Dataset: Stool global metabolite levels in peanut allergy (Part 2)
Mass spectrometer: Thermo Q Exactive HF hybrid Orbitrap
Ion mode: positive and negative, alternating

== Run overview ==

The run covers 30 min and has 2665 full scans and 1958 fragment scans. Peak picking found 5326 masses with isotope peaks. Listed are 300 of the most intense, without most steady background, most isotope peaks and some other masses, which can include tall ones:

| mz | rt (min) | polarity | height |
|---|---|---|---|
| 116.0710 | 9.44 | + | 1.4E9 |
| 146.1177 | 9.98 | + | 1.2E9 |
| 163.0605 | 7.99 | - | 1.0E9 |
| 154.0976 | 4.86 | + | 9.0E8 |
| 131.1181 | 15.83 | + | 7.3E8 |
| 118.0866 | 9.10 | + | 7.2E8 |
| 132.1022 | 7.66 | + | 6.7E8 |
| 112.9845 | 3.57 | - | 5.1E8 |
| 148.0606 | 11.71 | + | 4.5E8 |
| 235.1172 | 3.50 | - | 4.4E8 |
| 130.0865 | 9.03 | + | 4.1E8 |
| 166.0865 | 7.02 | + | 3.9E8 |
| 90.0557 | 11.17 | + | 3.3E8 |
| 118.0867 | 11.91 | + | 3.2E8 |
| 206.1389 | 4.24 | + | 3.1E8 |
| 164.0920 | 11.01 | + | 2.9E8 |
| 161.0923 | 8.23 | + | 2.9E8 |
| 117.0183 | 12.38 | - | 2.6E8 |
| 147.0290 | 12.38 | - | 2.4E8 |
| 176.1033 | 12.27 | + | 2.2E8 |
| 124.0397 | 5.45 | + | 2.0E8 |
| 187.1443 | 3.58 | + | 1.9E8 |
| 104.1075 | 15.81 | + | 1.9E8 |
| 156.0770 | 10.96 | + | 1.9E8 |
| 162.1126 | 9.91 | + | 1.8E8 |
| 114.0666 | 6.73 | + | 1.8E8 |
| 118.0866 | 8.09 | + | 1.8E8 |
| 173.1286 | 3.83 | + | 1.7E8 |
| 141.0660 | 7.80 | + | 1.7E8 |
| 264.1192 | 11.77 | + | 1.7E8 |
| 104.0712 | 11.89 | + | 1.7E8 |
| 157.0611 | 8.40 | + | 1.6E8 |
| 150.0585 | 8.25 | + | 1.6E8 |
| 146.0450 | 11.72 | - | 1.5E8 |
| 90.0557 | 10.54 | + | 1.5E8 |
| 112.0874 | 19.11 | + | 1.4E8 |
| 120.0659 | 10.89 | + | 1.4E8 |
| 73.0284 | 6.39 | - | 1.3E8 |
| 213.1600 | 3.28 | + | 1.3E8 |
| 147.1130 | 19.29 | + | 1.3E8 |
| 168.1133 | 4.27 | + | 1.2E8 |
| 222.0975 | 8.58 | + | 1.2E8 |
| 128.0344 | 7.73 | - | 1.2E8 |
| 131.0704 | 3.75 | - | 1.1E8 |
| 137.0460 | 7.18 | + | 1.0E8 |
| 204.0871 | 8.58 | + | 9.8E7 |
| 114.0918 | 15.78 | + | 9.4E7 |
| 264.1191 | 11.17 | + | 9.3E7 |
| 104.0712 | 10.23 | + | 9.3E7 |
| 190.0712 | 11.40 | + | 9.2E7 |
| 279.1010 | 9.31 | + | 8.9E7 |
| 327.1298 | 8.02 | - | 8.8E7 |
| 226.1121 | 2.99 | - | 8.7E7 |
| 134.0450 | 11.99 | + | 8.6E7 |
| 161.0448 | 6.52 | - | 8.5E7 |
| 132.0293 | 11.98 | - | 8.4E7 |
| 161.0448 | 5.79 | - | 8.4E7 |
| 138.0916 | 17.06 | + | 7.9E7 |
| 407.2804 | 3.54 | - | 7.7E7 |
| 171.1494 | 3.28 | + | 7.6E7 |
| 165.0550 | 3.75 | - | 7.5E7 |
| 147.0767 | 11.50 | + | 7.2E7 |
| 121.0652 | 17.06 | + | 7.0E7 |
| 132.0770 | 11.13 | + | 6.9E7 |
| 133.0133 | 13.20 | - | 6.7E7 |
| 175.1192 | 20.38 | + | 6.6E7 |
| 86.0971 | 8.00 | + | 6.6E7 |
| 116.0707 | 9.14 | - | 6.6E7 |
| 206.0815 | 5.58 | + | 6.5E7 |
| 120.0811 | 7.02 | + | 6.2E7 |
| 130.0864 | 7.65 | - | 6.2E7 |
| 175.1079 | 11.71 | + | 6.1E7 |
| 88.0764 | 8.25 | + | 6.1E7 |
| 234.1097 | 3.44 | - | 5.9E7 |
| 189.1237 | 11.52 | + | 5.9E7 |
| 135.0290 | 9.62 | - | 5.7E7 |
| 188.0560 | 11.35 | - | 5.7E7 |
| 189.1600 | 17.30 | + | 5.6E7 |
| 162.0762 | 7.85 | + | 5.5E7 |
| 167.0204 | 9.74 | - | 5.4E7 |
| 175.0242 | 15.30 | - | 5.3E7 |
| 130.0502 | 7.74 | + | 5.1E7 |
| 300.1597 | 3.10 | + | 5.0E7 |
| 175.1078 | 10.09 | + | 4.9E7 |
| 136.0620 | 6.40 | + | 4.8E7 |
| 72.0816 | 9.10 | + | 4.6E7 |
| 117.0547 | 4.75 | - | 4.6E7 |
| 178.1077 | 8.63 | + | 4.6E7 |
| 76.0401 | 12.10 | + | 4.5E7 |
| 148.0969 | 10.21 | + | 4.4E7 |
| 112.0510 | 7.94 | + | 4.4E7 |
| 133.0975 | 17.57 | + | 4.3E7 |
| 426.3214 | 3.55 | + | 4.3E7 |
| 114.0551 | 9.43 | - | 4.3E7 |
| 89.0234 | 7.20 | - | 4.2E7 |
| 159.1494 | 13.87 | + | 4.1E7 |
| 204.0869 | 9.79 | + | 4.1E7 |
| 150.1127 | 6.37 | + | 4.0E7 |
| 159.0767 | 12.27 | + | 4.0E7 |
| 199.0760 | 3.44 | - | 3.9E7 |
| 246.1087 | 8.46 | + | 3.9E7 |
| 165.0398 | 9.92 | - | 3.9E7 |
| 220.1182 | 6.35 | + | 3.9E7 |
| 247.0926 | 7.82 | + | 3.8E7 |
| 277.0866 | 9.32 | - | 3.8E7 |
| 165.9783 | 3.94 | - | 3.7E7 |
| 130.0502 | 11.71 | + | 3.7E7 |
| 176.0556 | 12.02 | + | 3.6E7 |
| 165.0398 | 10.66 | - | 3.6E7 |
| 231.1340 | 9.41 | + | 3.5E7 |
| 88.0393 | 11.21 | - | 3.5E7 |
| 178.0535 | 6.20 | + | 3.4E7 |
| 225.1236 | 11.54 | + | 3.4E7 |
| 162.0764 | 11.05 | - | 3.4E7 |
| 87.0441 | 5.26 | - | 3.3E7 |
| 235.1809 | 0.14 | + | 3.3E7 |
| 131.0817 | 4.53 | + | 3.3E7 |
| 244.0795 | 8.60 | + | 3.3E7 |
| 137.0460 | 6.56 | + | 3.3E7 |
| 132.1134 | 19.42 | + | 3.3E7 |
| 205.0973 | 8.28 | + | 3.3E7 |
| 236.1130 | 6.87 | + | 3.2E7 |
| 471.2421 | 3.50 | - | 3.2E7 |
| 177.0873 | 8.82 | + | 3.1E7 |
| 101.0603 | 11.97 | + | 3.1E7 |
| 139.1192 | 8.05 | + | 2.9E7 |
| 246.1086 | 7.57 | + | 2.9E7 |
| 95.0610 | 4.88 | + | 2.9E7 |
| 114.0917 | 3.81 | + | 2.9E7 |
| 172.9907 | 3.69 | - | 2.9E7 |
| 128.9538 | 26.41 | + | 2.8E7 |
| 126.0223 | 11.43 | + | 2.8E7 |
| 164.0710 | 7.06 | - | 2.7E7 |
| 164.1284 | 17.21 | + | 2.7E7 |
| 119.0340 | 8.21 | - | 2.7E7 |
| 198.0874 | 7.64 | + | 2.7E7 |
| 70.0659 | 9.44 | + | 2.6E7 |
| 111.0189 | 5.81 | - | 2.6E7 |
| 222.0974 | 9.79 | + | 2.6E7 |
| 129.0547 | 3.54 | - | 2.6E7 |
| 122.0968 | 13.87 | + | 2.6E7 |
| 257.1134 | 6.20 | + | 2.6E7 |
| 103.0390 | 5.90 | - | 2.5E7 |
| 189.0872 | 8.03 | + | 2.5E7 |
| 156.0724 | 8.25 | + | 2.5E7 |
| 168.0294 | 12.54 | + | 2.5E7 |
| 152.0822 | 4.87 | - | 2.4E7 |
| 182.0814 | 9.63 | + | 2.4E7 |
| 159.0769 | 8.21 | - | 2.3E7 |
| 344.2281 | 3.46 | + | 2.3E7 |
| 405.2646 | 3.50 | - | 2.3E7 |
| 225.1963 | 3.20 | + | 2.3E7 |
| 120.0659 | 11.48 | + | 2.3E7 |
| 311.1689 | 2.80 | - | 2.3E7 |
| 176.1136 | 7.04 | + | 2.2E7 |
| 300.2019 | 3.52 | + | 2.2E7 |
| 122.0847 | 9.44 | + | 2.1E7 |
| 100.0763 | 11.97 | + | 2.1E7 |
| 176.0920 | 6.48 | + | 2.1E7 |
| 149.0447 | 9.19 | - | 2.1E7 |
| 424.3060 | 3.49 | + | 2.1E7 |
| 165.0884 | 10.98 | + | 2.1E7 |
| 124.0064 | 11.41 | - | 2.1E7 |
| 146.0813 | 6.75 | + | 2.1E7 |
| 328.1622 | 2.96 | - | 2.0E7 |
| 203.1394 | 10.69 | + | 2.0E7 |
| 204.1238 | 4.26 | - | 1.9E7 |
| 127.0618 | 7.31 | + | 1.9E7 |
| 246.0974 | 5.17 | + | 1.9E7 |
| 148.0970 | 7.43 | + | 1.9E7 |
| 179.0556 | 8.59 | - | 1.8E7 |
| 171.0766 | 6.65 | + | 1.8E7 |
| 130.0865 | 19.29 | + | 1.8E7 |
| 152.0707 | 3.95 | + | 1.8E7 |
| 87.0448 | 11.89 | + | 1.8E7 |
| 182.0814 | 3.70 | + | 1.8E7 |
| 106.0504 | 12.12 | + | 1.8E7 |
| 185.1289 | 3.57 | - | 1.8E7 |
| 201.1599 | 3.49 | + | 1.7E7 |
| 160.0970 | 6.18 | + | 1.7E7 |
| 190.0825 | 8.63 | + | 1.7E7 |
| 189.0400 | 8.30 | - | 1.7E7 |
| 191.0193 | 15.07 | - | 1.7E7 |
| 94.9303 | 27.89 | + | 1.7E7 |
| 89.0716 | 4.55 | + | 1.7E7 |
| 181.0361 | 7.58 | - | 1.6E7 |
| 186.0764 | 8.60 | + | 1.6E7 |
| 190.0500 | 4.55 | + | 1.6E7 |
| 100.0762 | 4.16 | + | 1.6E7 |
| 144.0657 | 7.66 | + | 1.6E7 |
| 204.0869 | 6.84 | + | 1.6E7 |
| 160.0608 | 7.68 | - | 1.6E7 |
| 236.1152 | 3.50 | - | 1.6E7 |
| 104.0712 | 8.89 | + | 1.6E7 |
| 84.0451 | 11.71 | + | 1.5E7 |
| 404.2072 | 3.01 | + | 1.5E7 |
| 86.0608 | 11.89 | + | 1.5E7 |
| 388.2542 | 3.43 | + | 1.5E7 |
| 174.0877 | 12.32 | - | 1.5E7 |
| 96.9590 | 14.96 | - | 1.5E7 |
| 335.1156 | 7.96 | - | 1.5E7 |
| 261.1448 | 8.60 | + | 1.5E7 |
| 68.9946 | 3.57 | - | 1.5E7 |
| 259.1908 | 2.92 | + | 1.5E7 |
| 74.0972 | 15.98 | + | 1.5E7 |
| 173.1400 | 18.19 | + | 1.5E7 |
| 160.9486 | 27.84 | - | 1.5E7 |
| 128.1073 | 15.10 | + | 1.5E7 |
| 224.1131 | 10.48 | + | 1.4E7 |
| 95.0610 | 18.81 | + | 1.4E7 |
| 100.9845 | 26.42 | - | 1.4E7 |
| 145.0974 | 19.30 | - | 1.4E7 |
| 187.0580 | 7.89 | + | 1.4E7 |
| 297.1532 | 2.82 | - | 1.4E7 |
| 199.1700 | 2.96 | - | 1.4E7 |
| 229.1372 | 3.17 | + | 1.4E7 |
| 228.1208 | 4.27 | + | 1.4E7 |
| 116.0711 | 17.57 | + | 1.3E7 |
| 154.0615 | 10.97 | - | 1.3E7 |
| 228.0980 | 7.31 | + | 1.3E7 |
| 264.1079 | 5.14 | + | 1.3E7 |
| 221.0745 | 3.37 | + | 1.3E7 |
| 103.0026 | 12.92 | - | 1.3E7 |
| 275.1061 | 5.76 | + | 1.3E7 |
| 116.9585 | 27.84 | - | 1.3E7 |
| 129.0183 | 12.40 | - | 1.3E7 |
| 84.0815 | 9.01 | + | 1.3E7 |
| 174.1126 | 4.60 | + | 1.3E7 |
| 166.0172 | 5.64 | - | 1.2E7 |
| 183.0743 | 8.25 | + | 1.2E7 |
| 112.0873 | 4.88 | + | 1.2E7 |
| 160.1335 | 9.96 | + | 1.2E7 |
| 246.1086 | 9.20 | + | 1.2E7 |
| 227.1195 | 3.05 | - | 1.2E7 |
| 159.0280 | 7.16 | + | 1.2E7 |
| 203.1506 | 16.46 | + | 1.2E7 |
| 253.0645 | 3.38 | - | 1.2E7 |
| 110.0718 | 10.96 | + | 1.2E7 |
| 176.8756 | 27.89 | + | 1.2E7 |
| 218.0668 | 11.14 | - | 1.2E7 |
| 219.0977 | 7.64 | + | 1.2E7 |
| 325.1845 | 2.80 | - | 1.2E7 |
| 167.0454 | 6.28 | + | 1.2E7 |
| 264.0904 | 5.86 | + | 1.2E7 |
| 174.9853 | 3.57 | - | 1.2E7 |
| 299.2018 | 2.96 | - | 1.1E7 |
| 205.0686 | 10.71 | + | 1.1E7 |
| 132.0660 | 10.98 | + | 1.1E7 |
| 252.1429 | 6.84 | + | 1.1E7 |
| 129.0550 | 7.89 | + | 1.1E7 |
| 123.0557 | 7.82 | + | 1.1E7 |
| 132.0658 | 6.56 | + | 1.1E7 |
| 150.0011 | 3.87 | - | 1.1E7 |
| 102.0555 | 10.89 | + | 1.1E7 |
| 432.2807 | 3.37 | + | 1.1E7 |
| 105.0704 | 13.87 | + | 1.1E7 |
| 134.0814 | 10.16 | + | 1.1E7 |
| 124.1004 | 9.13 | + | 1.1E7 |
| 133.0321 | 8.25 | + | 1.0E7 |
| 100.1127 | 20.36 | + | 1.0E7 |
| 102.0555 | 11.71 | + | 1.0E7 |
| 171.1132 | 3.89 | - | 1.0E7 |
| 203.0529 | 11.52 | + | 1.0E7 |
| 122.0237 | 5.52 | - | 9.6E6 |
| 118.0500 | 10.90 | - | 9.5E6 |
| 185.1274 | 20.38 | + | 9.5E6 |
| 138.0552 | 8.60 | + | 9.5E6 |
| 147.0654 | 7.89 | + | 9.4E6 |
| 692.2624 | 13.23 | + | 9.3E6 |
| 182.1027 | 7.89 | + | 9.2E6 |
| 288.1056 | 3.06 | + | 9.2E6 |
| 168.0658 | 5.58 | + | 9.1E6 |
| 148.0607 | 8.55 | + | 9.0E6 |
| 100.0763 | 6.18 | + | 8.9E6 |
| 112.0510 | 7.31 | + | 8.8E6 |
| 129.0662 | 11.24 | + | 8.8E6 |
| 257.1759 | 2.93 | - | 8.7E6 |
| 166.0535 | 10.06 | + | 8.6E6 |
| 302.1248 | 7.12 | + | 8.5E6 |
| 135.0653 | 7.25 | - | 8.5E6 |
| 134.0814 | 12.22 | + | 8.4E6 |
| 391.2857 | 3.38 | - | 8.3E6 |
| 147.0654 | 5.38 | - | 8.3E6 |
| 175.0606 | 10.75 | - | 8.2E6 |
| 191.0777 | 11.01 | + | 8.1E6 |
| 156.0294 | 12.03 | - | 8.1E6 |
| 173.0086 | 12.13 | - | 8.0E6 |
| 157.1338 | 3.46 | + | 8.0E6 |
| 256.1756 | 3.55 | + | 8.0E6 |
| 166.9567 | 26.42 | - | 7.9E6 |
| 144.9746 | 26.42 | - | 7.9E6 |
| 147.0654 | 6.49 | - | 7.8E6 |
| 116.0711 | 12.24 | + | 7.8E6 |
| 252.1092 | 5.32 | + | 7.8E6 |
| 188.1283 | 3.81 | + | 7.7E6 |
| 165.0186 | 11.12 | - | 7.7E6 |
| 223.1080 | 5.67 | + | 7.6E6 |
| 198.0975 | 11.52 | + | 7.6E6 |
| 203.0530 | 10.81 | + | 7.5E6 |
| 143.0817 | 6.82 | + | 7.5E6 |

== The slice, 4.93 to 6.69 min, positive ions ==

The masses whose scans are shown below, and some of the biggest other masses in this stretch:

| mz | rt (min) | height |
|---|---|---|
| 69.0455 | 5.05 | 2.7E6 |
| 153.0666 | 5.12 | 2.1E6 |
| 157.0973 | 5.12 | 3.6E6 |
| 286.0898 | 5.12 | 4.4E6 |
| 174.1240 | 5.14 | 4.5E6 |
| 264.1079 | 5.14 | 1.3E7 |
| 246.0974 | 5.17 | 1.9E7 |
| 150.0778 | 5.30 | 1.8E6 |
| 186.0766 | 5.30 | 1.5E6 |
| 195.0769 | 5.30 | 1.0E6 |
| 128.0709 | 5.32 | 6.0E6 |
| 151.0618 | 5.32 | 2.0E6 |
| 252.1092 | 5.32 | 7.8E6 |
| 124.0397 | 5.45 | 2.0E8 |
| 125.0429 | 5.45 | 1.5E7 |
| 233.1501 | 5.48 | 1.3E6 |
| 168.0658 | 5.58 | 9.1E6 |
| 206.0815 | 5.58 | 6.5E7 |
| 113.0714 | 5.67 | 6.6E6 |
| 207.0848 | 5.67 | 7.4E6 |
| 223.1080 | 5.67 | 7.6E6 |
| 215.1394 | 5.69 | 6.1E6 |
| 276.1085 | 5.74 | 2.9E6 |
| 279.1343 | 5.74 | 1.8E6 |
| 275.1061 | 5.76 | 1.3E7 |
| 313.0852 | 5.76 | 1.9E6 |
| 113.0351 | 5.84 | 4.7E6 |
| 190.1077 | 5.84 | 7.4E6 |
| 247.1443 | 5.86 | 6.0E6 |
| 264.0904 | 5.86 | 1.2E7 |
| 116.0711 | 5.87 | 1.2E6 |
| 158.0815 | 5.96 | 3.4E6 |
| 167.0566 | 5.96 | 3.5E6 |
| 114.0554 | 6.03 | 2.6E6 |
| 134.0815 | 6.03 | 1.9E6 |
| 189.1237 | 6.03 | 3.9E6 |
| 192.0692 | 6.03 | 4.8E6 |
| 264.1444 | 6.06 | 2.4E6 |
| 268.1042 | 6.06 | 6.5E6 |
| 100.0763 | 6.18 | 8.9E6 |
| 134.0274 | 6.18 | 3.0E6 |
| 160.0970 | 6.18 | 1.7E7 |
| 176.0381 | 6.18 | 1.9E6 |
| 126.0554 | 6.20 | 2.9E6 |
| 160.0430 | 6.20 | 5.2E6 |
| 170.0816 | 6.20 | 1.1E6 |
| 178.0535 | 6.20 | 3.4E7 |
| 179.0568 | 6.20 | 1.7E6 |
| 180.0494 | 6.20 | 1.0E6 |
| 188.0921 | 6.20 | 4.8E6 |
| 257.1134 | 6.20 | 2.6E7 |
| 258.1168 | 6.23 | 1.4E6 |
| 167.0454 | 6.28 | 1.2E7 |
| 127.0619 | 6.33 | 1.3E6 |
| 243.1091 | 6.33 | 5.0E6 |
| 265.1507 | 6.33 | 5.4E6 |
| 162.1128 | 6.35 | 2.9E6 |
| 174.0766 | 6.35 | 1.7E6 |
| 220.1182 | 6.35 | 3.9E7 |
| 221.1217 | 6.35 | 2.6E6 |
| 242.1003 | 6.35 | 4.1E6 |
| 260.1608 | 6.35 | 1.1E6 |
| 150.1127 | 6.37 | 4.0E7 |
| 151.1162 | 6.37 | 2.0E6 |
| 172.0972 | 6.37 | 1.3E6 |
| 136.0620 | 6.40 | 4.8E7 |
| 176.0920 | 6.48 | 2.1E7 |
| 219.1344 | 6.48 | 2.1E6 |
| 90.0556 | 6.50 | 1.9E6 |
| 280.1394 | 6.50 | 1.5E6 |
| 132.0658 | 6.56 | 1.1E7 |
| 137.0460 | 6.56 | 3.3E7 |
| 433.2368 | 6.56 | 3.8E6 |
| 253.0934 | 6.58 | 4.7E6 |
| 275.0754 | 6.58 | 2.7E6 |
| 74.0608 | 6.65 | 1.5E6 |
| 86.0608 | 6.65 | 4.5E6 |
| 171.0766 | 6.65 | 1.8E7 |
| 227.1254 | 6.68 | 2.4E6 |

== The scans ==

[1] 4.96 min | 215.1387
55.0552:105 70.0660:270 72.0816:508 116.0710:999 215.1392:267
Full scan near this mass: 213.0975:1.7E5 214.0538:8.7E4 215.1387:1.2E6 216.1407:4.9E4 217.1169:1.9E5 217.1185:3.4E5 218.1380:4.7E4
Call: [M+H]+ of C10H18N2O3; a weak lead is Valylproline, CC(C)C(N)C(=O)N1CCCC1C(=O)O or something close to it. Estimated probability 0.60.
Assigned peaks: 215.1392: precursor | 116.0710: C5H10NO2+ loss of C5H9NO | 72.0816: C4H10N+ loss of C6H9NO3 | 70.0660: C4H8N+ loss of C6H11NO3 | 55.0552: C4H7+ loss of C6H12N2O3

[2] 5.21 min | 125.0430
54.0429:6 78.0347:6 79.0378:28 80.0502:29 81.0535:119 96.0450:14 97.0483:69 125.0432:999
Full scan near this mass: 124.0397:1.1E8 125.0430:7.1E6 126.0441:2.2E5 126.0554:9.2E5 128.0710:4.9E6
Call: Composition C6H6NO2+; not identified further. What was isolated is the M+1 isotope of that ion.

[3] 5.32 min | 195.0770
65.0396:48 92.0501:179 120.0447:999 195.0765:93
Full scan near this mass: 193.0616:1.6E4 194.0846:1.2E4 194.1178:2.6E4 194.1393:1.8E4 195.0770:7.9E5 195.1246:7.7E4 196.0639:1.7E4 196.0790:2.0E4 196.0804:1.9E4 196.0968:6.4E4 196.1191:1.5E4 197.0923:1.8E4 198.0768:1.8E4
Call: Likely 4-Aminohippuric acid, Nc1ccc(C(=O)NCC(=O)O)cc1 (C9H10N2O3, [M+H]+). Estimated probability 0.81. Class: Benzene and substituted derivatives.
Assigned peaks: 195.0765: precursor | 120.0447: C7H6NO+ (piece *C(=O)c1ccc(N)cc1) | 92.0501: C6H6N+ (piece *c1ccc(N)cc1) | 65.0396: C5H5+ loss of C4H6N2O3
Structure candidates for C9H10N2O3 [M+H]+, most likely first: 4-Aminohippuric acid, Nc1ccc(C(=O)NCC(=O)O)cc1 (0.81) | other (0.19)

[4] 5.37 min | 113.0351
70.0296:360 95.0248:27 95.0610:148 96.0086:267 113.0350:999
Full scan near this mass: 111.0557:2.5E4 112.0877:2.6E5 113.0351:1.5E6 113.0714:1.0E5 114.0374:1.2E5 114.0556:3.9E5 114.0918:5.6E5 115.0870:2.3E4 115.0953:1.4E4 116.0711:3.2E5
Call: Likely Uracil, O=c1cc[nH]c(=O)[nH]1 (C4H4N2O2, [M+H]+). Estimated probability 0.78. Class: Diazines.
Assigned peaks: 113.0350: precursor | 96.0086: C4H2NO2+ loss of NH3 | 95.0248: C4H3N2O+ loss of H2O | 70.0296: C3H4NO+ loss of HNCO
Structure candidates for C4H4N2O2 [M+H]+, most likely first: Uracil, O=c1cc[nH]c(=O)[nH]1 (0.78) | other (0.22)

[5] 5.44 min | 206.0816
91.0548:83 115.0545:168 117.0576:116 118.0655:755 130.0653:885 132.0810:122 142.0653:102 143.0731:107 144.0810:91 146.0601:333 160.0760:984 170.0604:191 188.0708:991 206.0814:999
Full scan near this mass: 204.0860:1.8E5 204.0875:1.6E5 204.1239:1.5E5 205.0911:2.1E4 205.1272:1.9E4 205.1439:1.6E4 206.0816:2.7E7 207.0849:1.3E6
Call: Indolelactic acid, C11H11NO3, [M+H]+, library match (level 2). SMILES OC(Cc1c[nH]c2ccccc12)C(=O)O. Compound class: Organoheterocyclic compounds > Indoles and derivatives.
Assigned peaks: 206.0814: precursor | 188.0708: C11H10NO2+ loss of H2O | 170.0604: C11H8NO+ loss of 2 H2O | 160.0760: C10H10NO+ loss of CH2O2 | 146.0601: C9H8NO+ loss of C2H4O2 | 144.0810: C10H10N+ loss of CH2O3 | 143.0731: C10H9N+• | 142.0653: C10H8N+ loss of CH2O2 + H2O | 132.0810: C9H10N+ (piece *Cc1c[nH]c2ccccc12) | 130.0653: C9H8N+ indolylmethyl (quinolinium) | 118.0655: C8H8N+ (piece *c1c[nH]c2ccccc12) | 117.0576: C8H7N+• | 115.0545: C9H7+ loss of C2H5NO3 | 91.0548: C7H7+ loss of C4H5NO3

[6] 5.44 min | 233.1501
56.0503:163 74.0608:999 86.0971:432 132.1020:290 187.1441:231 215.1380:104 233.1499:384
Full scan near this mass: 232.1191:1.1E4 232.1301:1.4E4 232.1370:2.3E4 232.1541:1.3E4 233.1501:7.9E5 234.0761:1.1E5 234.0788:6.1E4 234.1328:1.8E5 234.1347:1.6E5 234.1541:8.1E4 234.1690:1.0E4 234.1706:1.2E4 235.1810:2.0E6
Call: Likely formula C10H20N2O4 ([M+H]+, ion C10H21N2O4+). Estimated probability 0.99. Class: Carboxylic acids and derivatives.
Assigned peaks: 233.1499: precursor | 187.1441: C9H19N2O2+ loss of CH2O2 | 132.1020: C6H14NO2+ loss of C4H7NO2 | 86.0971: C5H12N+ loss of C5H9NO4 | 74.0608: C3H8NO+ loss of C7H13NO3 | 56.0503: C3H6N+ loss of C7H15NO4

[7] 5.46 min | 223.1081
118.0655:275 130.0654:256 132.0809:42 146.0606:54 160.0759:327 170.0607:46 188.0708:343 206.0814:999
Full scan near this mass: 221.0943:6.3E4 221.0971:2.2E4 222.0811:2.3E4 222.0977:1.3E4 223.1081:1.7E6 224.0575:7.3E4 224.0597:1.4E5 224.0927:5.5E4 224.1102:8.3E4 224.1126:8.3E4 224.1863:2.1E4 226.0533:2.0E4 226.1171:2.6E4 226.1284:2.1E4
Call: Comes out with scan 5, and together they fit one molecule, C11H11NO3, as [M+H]+ there and [M+NH4]+ here. [M+NH4]+ of C11H11NO3; best candidate, uncertain: Indolelactic acid, O=C(O)C(O)Cc1c[nH]c2ccccc12. Estimated probability 0.64.
Assigned peaks: 206.0814: C11H12NO3+ loss of NH3 | 188.0708: C11H10NO2+ loss of H2O + NH3 | 170.0607: C11H8NO+ loss of 2 H2O + NH3 | 160.0759: C10H10NO+ loss of CH5NO2 | 146.0606: C9H8NO+ loss of C2H7NO2 | 132.0809: C9H10N+ loss of C2H5NO3 | 130.0654: C9H8N+ loss of C2H7NO3 | 118.0655: C8H8N+ loss of C3H7NO3
Structure candidates for C11H11NO3 [M+NH4]+, most likely first: Indolelactic acid, O=C(O)C(O)Cc1c[nH]c2ccccc12 (0.64) | 2-hydroxy-3-(1H-indol-6-yl)propanoic acid, O=C(O)C(O)Cc1ccc2cc[nH]c2c1 (0.04) | 2-hydroxy-3-(1H-indol-5-yl)propanoic acid, O=C(O)C(O)Cc1ccc2[nH]ccc2c1 (0.03) | other (0.29)

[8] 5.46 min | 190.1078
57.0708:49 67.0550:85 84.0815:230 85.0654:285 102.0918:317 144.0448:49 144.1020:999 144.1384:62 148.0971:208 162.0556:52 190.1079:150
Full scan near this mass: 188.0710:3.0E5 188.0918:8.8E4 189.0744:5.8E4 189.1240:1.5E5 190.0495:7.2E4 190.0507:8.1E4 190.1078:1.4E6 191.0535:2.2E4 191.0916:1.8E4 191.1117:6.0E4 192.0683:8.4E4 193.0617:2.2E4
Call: Composition C8H16NO4+; not identified further. Estimated probability 1.00.
Assigned peaks: 190.1079: precursor | 148.0971: C6H14NO3+ loss of C2H2O | 144.1020: C7H14NO2+ loss of CH2O2 | 102.0918: C5H12NO+ loss of C3H4O3 | 85.0654: C5H9O+ loss of C3H7NO3 | 84.0815: C5H10N+ loss of C3H6O4 | 67.0550: C5H7+ loss of C3H9NO4 | 57.0708: C4H9+ loss of C4H7NO4

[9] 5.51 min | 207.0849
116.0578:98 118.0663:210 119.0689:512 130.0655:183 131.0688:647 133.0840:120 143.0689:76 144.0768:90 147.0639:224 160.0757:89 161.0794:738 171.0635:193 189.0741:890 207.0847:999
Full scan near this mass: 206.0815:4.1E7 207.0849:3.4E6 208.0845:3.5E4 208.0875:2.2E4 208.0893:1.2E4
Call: Composition C11H12NO3+; not identified further. What was isolated is the M+1 isotope of that ion.

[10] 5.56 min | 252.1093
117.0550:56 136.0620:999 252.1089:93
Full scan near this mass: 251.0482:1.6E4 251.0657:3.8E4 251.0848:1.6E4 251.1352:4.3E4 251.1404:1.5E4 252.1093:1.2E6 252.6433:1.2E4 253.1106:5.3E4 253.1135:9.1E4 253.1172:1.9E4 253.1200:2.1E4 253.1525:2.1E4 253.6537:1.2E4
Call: [M+H]+ of C10H13N5O3; best candidate, uncertain: Deoxyadenosine, Nc1ncnc2c1ncn2C1CC(O)C(CO)O1. Estimated probability 0.56.
Assigned peaks: 252.1089: precursor | 136.0620: C5H6N5+ loss of C5H8O3 | 117.0550: C5H9O3+ loss of C5H5N5
Structure candidates for C10H13N5O3 [M+H]+, most likely first: Deoxyadenosine, Nc1ncnc2c1ncn2C1CC(O)C(CO)O1 (0.56) | 5'-deoxyadenosine, CC1OC(n2cnc3c(N)ncnc32)C(O)C1O (0.05) | other (0.39)

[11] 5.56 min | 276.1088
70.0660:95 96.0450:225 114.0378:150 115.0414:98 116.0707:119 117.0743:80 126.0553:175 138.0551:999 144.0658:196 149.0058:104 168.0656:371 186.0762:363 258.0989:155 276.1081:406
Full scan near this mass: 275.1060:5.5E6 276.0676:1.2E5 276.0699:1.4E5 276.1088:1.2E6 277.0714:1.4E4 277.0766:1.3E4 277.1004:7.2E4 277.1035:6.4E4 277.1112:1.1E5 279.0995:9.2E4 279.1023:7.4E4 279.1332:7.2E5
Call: Likely N-Acetylmuramic Acid, CC(=O)NC1C(O)OC(CO)C(O)C1OC(C)C(=O)O or a close isomer (C11H19NO8, [M+H-H2O]+). Estimated probability 0.78. Class: Organooxygen compounds.
Assigned peaks: 276.1081: precursor | 258.0989: C11H16NO6+ loss of H2O | 186.0762: C8H12NO4+ loss of C3H6O3 | 168.0656: C8H10NO3+ loss of C3H8O4 | 144.0658: C6H10NO3+ loss of C5H8O4 | 138.0551: C7H8NO2+ loss of C4H10O5 | 126.0553: C6H8NO2+ loss of C5H10O5 | 116.0707: C5H10NO2+ loss of C6H8O5 | 96.0450: C5H6NO+ loss of C6H12O6 | 70.0660: C4H8N+
Structure candidates, most likely first: N-Acetylmuramic Acid, CC(=O)NC1C(O)OC(CO)C(O)C1OC(C)C(=O)O as [M+H-H2O]+ (0.37) | CC(O)=NC1C2OCC(O2)C(O)C1OC(C)C(=O)O as [M+H]+ (0.13) | other (0.50)

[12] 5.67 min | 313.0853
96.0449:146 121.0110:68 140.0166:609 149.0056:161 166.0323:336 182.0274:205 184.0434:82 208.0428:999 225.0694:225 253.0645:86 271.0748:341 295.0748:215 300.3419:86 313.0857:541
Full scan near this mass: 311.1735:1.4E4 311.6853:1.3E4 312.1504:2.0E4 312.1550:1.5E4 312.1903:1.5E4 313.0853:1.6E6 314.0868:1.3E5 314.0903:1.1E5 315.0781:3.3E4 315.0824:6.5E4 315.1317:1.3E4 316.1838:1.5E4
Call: Likely Acetaminophen mercapturate, CC(=O)Nc1ccc(O)c(SCC(NC(C)=O)C(=O)O)c1 (C13H16N2O5S, [M+H]+). Estimated probability 0.74. Class: Carboxylic acids and derivatives.
Assigned peaks: 313.0857: precursor | 295.0748: C13H15N2O4S+ loss of H2O | 271.0748: C11H15N2O4S+ loss of C2H2O | 253.0645: C11H13N2O3S+ loss of C2H4O2 | 225.0694: C10H13N2O2S+ loss of C3H4O3 | 208.0428: C10H10NO2S+ loss of C3H7NO3 | 184.0434: C8H10NO2S+ (piece *Sc1cc(NC(C)=O)ccc1O) | 182.0274: C8H8NO2S+ (piece *Sc1cc(NC(C)=O)ccc1O) | 166.0323: C8H8NOS+ loss of C5H9NO4 | 149.0056: C8H5OS+ loss of C5H12N2O4 | 140.0166: C6H6NOS+ loss of C7H11NO4 | 121.0110: C7H5S+ loss of C6H12N2O5 | 96.0449: C5H6NO+
Structure candidates for C13H16N2O5S [M+H]+, most likely first: Acetaminophen mercapturate, CC(=O)Nc1ccc(O)c(SCC(NC(C)=O)C(=O)O)c1 (0.74) | other (0.26)

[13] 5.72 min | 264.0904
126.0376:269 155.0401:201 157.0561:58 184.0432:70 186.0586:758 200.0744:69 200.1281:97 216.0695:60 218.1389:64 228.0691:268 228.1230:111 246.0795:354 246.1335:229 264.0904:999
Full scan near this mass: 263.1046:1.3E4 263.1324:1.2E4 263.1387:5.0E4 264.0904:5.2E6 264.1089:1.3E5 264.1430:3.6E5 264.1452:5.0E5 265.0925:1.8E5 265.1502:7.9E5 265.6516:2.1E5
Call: Likely formula C10H17NO5S ([M+H]+, ion C10H18NO5S+). Estimated probability 0.96.
Assigned peaks: 264.0904: precursor | 246.0795: C10H16NO4S+ loss of H2O | 228.0691: C10H14NO3S+ loss of 2 H2O | 216.0695: C9H14NO3S+ loss of CH4O2 | 200.1281: C10H18NO3+ loss of O2S | 200.0744: C9H14NO2S+ loss of CH2O2 + H2O | 186.0586: C8H12NO2S+ loss of C2H6O3 | 184.0432: C8H10NO2S+ | 155.0401: C7H9NOS+• | 126.0376: C6H8NS+ loss of C4H10O5

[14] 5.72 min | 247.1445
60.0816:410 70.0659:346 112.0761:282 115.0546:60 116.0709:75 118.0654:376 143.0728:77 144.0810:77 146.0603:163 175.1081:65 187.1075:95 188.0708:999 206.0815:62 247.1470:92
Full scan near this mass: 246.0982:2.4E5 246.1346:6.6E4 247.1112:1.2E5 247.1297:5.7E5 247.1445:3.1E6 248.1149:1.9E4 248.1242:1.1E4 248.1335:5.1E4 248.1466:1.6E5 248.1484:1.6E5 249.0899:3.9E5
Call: Formula C14H19N2O2, ion [M]+. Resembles Hypaphorine (C[N+](C)(C)C(Cc1c[nH]c2ccccc12)C(=O)O) but not peak for peak; possibly an isomer. (Organic acids and derivatives / Carboxylic acids and derivatives).
Assigned peaks: 247.1470: precursor | 188.0708: C11H10NO2+ loss of C3H9N | 146.0603: C9H8NO+ loss of C5H11NO | 144.0810: C10H10N+ loss of C4H9NO2 | 118.0654: C8H8N+ loss of C6H11NO2 | 115.0546: C9H7+ loss of C5H12N2O2 | 60.0816: C3H10N+ loss of C11H9NO2

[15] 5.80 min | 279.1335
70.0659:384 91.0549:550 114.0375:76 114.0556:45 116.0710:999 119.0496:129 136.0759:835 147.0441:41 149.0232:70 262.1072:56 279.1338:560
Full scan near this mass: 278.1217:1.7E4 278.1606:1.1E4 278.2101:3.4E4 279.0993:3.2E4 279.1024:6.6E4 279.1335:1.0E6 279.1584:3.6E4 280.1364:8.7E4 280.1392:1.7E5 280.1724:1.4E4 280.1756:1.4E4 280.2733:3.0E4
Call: [M+H]+, C14H18N2O4, NC(Cc1ccc(O)cc1)C(=O)N1CCCC1C(=O)O, tyrosyl-proline [level 2].
Assigned peaks: 279.1338: precursor | 262.1072: C14H16NO4+ loss of NH3 | 147.0441: C9H7O2+ loss of C5H12N2O2 | 136.0759: C8H10NO+ tyrosine immonium | 119.0496: C8H7O+ loss of C6H12N2O3 | 116.0710: C5H10NO2+ (piece *N1CCCC1C(=O)O) | 114.0556: C5H8NO2+ (piece *N1CCCC1C(=O)O) | 91.0549: C7H7+ benzyl/tropylium | 70.0659: C4H8N+ pyrrolinium (proline/pyrrolidine immonium)

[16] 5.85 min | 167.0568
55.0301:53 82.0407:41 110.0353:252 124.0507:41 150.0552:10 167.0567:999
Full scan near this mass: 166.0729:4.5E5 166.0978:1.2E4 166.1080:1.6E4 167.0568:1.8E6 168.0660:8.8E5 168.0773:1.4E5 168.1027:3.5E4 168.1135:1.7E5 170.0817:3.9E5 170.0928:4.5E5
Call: [M+H]+ of C6H6N4O2; best candidate, uncertain: 1-Methylxanthine, Cn1c(=O)[nH]c2nc[nH]c2c1=O. Estimated probability 0.66. Class: Imidazopyrimidines.
Assigned peaks: 167.0567: precursor | 124.0507: C5H6N3O+ loss of HNCO | 110.0353: C4H4N3O+ loss of C2H3NO | 82.0407: C3H4N3+ loss of C3H3NO2 | 55.0301: C2H3N2+ loss of C4H4N2O2
Structure candidates for C6H6N4O2 [M+H]+, most likely first: 1-Methylxanthine, Cn1c(=O)[nH]c2nc[nH]c2c1=O (0.66) | other (0.34)

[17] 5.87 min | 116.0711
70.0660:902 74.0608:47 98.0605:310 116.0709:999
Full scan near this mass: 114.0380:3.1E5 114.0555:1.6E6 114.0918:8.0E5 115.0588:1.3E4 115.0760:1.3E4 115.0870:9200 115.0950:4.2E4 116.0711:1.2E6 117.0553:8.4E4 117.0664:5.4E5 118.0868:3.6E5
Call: Composition C5H10NO2+; not identified further. Estimated probability 1.00.
Assigned peaks: 116.0709: precursor | 98.0605: C5H8NO+ loss of H2O | 74.0608: C3H8NO+ loss of C2H2O | 70.0660: C4H8N+ loss of CH2O2

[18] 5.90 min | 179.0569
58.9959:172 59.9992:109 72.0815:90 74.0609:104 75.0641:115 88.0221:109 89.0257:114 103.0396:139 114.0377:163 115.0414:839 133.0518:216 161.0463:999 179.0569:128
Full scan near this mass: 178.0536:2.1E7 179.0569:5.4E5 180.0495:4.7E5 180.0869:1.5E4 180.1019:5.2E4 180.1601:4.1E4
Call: Precursor loses H2O to 161.0463, CH2O2 to 133.0518, CH2O2 + H2O to 115.0414. Low-mass fragments fit 103.0396 C4H7O3+, 74.0609 C3H8NO+, 72.0815 C4H10N+. No formula scored well. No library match.

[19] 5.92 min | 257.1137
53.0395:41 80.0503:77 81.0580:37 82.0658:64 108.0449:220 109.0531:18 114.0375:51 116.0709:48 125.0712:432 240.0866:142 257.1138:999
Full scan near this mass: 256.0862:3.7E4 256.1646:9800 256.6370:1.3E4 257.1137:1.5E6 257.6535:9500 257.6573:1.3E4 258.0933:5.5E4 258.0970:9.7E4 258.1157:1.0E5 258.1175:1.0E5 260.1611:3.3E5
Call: [M+H]+ of C11H16N2O5; best candidate, uncertain: 1-(beta-Ribofuranosyl)-1,4-dihydronicotinamide, NC(=O)C1=CN(C2OC(CO)C(O)C2O)C=CC1. Estimated probability 0.50.
Assigned peaks: 257.1138: precursor | 240.0866: C11H14NO5+ loss of NH3 | 125.0712: C6H9N2O+ loss of C5H8O4 | 116.0709: C5H10NO2+ loss of C6H7NO3 | 108.0449: C6H6NO+ loss of C5H11NO4 | 82.0658: C5H8N+ loss of C6H9NO5 | 80.0503: C5H6N+ loss of C6H11NO5 | 53.0395: C4H5+
Structure candidates for C11H16N2O5 [M+H]+, most likely first: 1-(beta-Ribofuranosyl)-1,4-dihydronicotinamide, NC(=O)C1=CN(C2OC(CO)C(O)C2O)C=CC1 (0.50) | other (0.50)

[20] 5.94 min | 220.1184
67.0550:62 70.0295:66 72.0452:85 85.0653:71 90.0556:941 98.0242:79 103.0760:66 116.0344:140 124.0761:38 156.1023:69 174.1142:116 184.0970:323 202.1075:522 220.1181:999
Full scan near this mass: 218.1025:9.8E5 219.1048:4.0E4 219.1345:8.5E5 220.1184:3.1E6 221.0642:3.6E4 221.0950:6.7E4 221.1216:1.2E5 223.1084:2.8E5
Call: Level 2: pantothenic acid | C9H17NO5 | [M+H]+ | C(C)(C)(CO)C(O)C(=O)NCCC(=O)O A positional isomer or stereoisomer could give the same spectrum. Class: Organic oxygen compounds / Organooxygen compounds.
Assigned peaks: 220.1181: precursor | 202.1075: C9H16NO4+ loss of H2O | 184.0970: C9H14NO3+ loss of 2 H2O | 156.1023: C8H14NO2+ loss of CH2O2 + H2O | 124.0761: C7H10NO+ | 116.0344: C4H6NO3+ (piece *C(=O)NCCC(=O)O) | 103.0760: C5H11O2+ (piece *C(O)C(C)(C)CO) | 98.0242: C4H4NO2+ | 90.0556: C3H8NO2+ loss of C6H10O3 | 85.0653: C5H9O+ loss of C4H9NO4 | 72.0452: C3H6NO+ loss of C6H12O4 | 70.0295: C3H4NO+ loss of C6H14O4 | 67.0550: C5H7+ loss of C4H11NO5

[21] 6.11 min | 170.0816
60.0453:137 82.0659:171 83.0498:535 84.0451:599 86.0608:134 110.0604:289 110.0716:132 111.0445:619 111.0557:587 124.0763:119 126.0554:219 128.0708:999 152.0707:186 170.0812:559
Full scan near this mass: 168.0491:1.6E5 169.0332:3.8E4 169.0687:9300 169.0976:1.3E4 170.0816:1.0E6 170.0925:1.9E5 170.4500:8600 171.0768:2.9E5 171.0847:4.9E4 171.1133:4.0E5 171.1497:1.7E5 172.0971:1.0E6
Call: Composition C8H12NO3+; not identified further. Estimated probability 1.00.
Assigned peaks: 170.0812: precursor | 152.0707: C8H10NO2+ loss of H2O | 128.0708: C6H10NO2+ loss of C2H2O | 126.0554: C6H8NO2+ loss of C2H4O | 124.0763: C7H10NO+ loss of CH2O2 | 111.0445: C6H7O2+ loss of C2H5NO | 110.0604: C6H8NO+ loss of C2H4O2 | 86.0608: C4H8NO+ loss of C4H4O2 | 84.0451: C4H6NO+ loss of C4H6O2 | 83.0498: C5H7O+ loss of C3H5NO2 | 82.0659: C5H8N+ loss of C3H4O3 | 60.0453: C2H6NO+ loss of C6H6O2

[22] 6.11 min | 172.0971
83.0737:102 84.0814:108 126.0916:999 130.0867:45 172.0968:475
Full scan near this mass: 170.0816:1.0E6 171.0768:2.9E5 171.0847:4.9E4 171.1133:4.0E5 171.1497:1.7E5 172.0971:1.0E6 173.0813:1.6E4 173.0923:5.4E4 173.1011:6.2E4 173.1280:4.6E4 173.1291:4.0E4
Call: Likely formula C8H13NO3 ([M+H]+, ion C8H14NO3+). Estimated probability 0.96.
Assigned peaks: 172.0968: precursor | 130.0867: C6H12NO2+ loss of C2H2O | 126.0916: C7H12NO+ loss of CH2O2 | 84.0814: C5H10N+ loss of C3H4O3

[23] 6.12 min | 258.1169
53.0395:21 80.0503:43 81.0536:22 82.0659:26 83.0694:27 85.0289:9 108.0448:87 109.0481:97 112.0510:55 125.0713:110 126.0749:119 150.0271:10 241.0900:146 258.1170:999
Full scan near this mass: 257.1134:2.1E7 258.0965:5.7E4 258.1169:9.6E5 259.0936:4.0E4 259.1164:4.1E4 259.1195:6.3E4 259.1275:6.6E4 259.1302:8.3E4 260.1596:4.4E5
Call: Ion formula probably C11H17N2O5+. What was isolated is the M+1 isotope of that ion.

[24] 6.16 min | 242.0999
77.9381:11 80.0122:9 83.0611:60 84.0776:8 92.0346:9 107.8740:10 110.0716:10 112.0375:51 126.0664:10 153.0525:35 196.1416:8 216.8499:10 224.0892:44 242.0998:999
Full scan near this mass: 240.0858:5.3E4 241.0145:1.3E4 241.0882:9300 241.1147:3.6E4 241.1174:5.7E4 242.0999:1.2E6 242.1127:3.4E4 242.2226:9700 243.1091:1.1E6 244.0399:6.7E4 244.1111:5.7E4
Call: This mass peaks at the same time as that of scan 20, and the two masses fit one molecule, C9H17NO5, as [M+H]+ there and [M+Na]+ here. Likely pantothenic acid, CC(C)(CO)C(O)C(=O)NCCC(=O)O (C9H17NO5, [M+Na]+). Estimated probability 0.83.
Assigned peaks: 242.0998: precursor | 224.0892: C9H15NNaO4+ loss of H2O | 153.0525: C6H10NaO3+ loss of C3H7NO2 | 112.0375: C3H7NNaO2+ loss of C6H10O3 | 92.0346: C2H6NO3+ loss of C7H11NaO2 | 80.0122: C4H2NO+
Structure candidates for C9H17NO5 [M+Na]+, most likely first: pantothenic acid, CC(C)(CO)C(O)C(=O)NCCC(=O)O (0.83) | other (0.17)

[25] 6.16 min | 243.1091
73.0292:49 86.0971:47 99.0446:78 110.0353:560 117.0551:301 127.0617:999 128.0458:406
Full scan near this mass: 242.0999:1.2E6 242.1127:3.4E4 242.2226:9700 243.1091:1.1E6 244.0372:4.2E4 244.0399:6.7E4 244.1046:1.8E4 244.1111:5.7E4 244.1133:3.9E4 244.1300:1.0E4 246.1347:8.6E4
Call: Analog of Acadesine (NC(=O)c1ncn(C2OC(CO)C(O)C2O)c1N); mass difference -15.9949, -O. (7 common, 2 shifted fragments) Formula C9H14N4O4, [M+H]+. Treat the relationship as a lead only.
Assigned peaks: 128.0458: C4H6N3O2+ loss of C5H9NO2 | 127.0617: C4H7N4O+ loss of C5H8O3 | 117.0551: C5H9O3+ loss of C4H6N4O | 110.0353: C4H4N3O+ loss of C5H11NO3 | 99.0446: C5H7O2+ loss of C4H8N4O2 | 73.0292: C3H5O2+ loss of C6H10N4O2

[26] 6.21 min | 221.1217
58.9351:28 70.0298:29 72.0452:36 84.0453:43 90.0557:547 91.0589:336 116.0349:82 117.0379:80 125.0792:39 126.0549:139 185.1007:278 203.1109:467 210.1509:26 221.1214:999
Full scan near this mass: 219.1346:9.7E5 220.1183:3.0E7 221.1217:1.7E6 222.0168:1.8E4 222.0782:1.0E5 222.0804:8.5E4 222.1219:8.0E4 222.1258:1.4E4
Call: Composition C9H18NO5+; not identified further. What was isolated is the M+1 isotope of that ion.

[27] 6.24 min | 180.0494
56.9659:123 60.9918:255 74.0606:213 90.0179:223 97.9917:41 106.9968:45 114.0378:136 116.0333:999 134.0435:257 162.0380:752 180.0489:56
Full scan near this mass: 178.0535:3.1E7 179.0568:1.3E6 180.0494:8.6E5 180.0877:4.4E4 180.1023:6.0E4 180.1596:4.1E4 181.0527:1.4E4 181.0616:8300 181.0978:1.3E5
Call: Precursor loses H2O to 162.0380, CH2O2 to 134.0435, CH2O2 + H2O to 116.0333. Low-mass fragments fit 74.0606 C3H8NO+. No formula scored well. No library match.

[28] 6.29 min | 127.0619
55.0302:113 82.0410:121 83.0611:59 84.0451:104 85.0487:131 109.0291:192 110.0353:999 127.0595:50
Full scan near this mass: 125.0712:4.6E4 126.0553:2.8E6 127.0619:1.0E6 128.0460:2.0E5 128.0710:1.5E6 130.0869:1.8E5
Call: Appears at about the same time as scan 25, which has this ion among its fragments, so it may be a piece broken off in the ion source. Without that clue: Precursor loses NH3 to 110.0353, CH3NO to 82.0410. Formula candidates: C4H7N4O+, score 0.90. The first would be C4H6N4O as [M+H]+. If C4H7N4O+: fragments: 110.0353 C4H4N3O+, 82.0410 C3H4N3+. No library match.

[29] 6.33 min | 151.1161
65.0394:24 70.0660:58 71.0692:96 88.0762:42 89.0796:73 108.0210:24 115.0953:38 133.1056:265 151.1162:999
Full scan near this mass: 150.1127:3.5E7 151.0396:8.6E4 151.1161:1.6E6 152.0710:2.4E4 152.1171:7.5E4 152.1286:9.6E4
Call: Precursor loses H2O to 133.1056, 2 H2O to 115.0953. No formula scored well. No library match.

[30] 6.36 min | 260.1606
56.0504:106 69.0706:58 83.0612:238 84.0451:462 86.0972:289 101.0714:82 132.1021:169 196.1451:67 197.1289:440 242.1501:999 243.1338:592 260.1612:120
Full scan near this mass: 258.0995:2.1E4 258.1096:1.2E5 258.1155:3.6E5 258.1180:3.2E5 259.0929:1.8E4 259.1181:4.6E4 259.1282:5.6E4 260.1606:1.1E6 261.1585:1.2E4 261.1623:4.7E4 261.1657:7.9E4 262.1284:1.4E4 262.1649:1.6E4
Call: Likely formula C11H21N3O4 ([M+H]+, ion C11H22N3O4+). Estimated probability 0.97. Class: Carboxylic acids and derivatives.
Assigned peaks: 260.1612: precursor | 243.1338: C11H19N2O4+ loss of NH3 | 242.1501: C11H20N3O3+ loss of H2O | 197.1289: C10H17N2O2+ loss of CH5NO2 | 196.1451: C10H18N3O+ loss of CH2O2 + H2O | 132.1021: C6H14NO2+ loss of C5H8N2O2 | 101.0714: C4H9N2O+ loss of C7H13NO3 | 86.0972: C5H12N+ loss of C6H10N2O4 | 84.0451: C4H6NO+ loss of C7H16N2O3 | 83.0612: C4H7N2+ loss of C7H15NO4 | 69.0706: C5H9+ loss of C6H13N3O4 | 56.0504: C3H6N+
Structure candidates for C11H21N3O4 [M+H]+, most likely first: Gln-Ile, CCC(C)C(NC(=O)C(N)CCC(N)=O)C(=O)O (0.10) | Gln-Leu, CC(C)CC(NC(=O)C(N)CCC(N)=O)C(=O)O (0.06) | other (0.84)

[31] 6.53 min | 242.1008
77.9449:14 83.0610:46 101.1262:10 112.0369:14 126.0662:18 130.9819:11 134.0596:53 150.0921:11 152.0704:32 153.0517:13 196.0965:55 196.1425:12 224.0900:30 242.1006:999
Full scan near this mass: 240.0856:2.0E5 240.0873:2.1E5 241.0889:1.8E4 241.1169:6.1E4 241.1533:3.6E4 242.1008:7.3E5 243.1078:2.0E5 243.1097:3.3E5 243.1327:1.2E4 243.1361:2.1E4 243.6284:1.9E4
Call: This mass peaks at the same time as that of scan 20, and together they fit one molecule, C9H17NO5, as [M+H]+ there and [M+Na]+ here. So this ion is probably C9H17NNaO5+.
Assigned peaks: 242.1006: precursor | 224.0900: C9H15NNaO4+ loss of H2O | 153.0517: C6H10NaO3+ loss of C3H7NO2 | 152.0704: C8H10NO2+ | 150.0921: C9H12NO+ | 134.0596: C8H8NO+ | 112.0369: C3H7NNaO2+ loss of C6H10O3

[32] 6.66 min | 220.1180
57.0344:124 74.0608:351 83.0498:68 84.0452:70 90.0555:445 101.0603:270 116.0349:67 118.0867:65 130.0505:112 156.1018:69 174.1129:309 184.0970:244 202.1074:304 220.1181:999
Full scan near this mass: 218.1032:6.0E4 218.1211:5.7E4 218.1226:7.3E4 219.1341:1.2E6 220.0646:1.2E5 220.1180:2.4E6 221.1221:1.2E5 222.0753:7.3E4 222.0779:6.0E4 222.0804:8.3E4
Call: Likely formula C9H17NO5 ([M+H]+, ion C9H18NO5+). Estimated probability 1.00. Class: Carboxylic acids and derivatives.
Assigned peaks: 220.1181: precursor | 202.1074: C9H16NO4+ loss of H2O | 184.0970: C9H14NO3+ loss of 2 H2O | 174.1129: C8H16NO3+ loss of CH2O2 | 156.1018: C8H14NO2+ loss of CH2O2 + H2O | 130.0505: C5H8NO3+ loss of C4H10O2 | 118.0867: C5H12NO2+ loss of C4H6O3 | 116.0349: C4H6NO3+ loss of C5H12O2 | 101.0603: C5H9O2+ loss of C4H9NO3 | 90.0555: C3H8NO2+ loss of C6H10O3 | 84.0452: C4H6NO+ loss of C5H12O4 | 83.0498: C5H7O+ loss of C4H11NO4 | 74.0608: C3H8NO+ loss of C6H10O4 | 57.0344: C3H5O+ loss of C6H13NO4

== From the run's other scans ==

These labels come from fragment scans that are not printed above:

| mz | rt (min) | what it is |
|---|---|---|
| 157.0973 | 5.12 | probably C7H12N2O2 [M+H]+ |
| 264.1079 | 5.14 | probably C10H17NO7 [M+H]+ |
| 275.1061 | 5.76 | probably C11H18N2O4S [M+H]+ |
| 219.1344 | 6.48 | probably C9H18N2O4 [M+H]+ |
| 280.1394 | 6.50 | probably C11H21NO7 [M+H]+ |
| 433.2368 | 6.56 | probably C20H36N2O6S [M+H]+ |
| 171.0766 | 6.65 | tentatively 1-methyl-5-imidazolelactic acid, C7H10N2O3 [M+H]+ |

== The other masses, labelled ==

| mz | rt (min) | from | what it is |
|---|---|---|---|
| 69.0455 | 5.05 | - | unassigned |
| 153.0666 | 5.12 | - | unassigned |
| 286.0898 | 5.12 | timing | probably [M+Na]+ of the molecule that gives 264.1079 (C10H17NO7) |
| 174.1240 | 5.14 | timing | probably [M+NH4]+ of the molecule that gives 157.0973 (C7H12N2O2) |
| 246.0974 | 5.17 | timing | probably [M+H-H2O]+ of the molecule that gives 264.1079 (C10H17NO7) |
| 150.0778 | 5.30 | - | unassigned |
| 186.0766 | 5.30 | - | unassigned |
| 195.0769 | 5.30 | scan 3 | likely 4-Aminohippuric acid, C9H10N2O3 [M+H]+ |
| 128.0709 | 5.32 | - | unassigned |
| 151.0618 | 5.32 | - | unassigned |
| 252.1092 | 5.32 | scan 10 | tentatively Deoxyadenosine, C10H13N5O3 [M+H]+ |
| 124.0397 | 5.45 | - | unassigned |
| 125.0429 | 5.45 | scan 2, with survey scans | probably an isotope peak of 124.0397 |
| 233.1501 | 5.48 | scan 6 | probably C10H20N2O4 [M+H]+ |
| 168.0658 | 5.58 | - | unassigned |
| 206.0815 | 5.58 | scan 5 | putatively Indolelactic acid, C11H11NO3 [M+H]+ |
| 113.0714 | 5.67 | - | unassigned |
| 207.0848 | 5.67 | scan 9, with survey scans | probably an isotope peak of 206.0815 |
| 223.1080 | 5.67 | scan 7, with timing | probably [M+NH4]+ of the molecule that gives 206.0815 (putatively Indolelactic acid) |
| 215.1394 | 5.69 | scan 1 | tentatively Valylproline or an isomer, C10H18N2O3 [M+H]+ |
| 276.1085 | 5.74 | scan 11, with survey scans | probably an isotope peak of 275.1061, and not the ion that its scan alone suggests |
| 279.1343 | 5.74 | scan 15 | putatively tyrosyl-proline, C14H18N2O4 [M+H]+ |
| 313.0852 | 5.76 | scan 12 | likely Acetaminophen mercapturate, C13H16N2O5S [M+H]+ |
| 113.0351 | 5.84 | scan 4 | likely Uracil, C4H4N2O2 [M+H]+ |
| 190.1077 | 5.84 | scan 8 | C8H16NO4+ |
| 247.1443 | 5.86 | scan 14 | tentatively Hypaphorine or an isomer, C14H19N2O2 [M]+ |
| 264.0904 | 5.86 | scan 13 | probably C10H17NO5S [M+H]+ |
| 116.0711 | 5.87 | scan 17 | C5H10NO2+ |
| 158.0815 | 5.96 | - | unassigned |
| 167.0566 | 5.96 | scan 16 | tentatively 1-Methylxanthine, C6H6N4O2 [M+H]+ |
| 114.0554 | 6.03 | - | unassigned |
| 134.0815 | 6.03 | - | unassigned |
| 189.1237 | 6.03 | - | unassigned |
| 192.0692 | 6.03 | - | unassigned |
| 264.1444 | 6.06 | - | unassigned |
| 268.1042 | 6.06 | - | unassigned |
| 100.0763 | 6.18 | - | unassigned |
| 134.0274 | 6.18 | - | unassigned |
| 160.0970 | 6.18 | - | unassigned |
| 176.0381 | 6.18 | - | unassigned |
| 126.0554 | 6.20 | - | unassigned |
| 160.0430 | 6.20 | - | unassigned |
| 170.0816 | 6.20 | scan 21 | C8H12NO3+ |
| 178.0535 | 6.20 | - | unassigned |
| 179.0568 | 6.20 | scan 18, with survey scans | probably an isotope peak of 178.0535 |
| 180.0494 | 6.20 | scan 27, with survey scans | probably an isotope peak of 178.0535 |
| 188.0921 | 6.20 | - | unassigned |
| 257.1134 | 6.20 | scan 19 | tentatively 1-(beta-Ribofuranosyl)-1,4-dihydronicotinamide, C11H16N2O5 [M+H]+ |
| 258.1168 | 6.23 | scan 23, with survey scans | probably an isotope peak of 257.1134 |
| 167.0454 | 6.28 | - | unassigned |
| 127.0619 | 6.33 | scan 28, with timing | probably an in-source fragment of the molecule that gives 243.1091 (C9H14N4O4) |
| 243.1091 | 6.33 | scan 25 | probably C9H14N4O4 [M+H]+ |
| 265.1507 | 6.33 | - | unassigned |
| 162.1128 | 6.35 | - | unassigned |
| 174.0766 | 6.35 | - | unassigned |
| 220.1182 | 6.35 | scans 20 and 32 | putatively pantothenic acid, C9H17NO5 [M+H]+ |
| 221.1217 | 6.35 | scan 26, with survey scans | probably an isotope peak of 220.1182 |
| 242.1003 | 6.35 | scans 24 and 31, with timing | probably [M+Na]+ of the molecule that gives 220.1182 (putatively pantothenic acid) |
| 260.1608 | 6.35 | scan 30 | probably C11H21N3O4 [M+H]+ |
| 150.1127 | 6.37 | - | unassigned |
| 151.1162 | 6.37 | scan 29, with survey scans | probably an isotope peak of 150.1127 |
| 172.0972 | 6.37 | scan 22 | probably C8H13NO3 [M+H]+ |
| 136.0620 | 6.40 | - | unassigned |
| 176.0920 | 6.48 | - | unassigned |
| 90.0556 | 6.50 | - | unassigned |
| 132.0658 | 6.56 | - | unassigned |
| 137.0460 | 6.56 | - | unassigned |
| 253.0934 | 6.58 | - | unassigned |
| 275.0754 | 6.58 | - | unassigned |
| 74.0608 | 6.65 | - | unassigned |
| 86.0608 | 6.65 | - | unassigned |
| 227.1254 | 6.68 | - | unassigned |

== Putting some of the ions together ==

- At 5.12 min, 2 masses probably come from one molecule, C7H12N2O2: 157.0973 [M+H]+ and 174.1240 [M+NH4]+.
- At 5.14 min, 3 masses probably come from one molecule, C10H17NO7: 264.1079 [M+H]+, 286.0898 [M+Na]+ and 246.0974 [M+H-H2O]+.
- At 5.58 min, 2 masses probably come from one molecule, putatively Indolelactic acid (C11H11NO3): 206.0815 [M+H]+ and 223.1080 [M+NH4]+.
- At 6.33 min, 2 masses probably come from one molecule, C9H14N4O4: 243.1091 [M+H]+ and 127.0619 fragment.
- At 6.35 min, 2 masses probably come from one molecule, putatively pantothenic acid (C9H17NO5): 220.1182 [M+H]+ and 242.1003 [M+Na]+.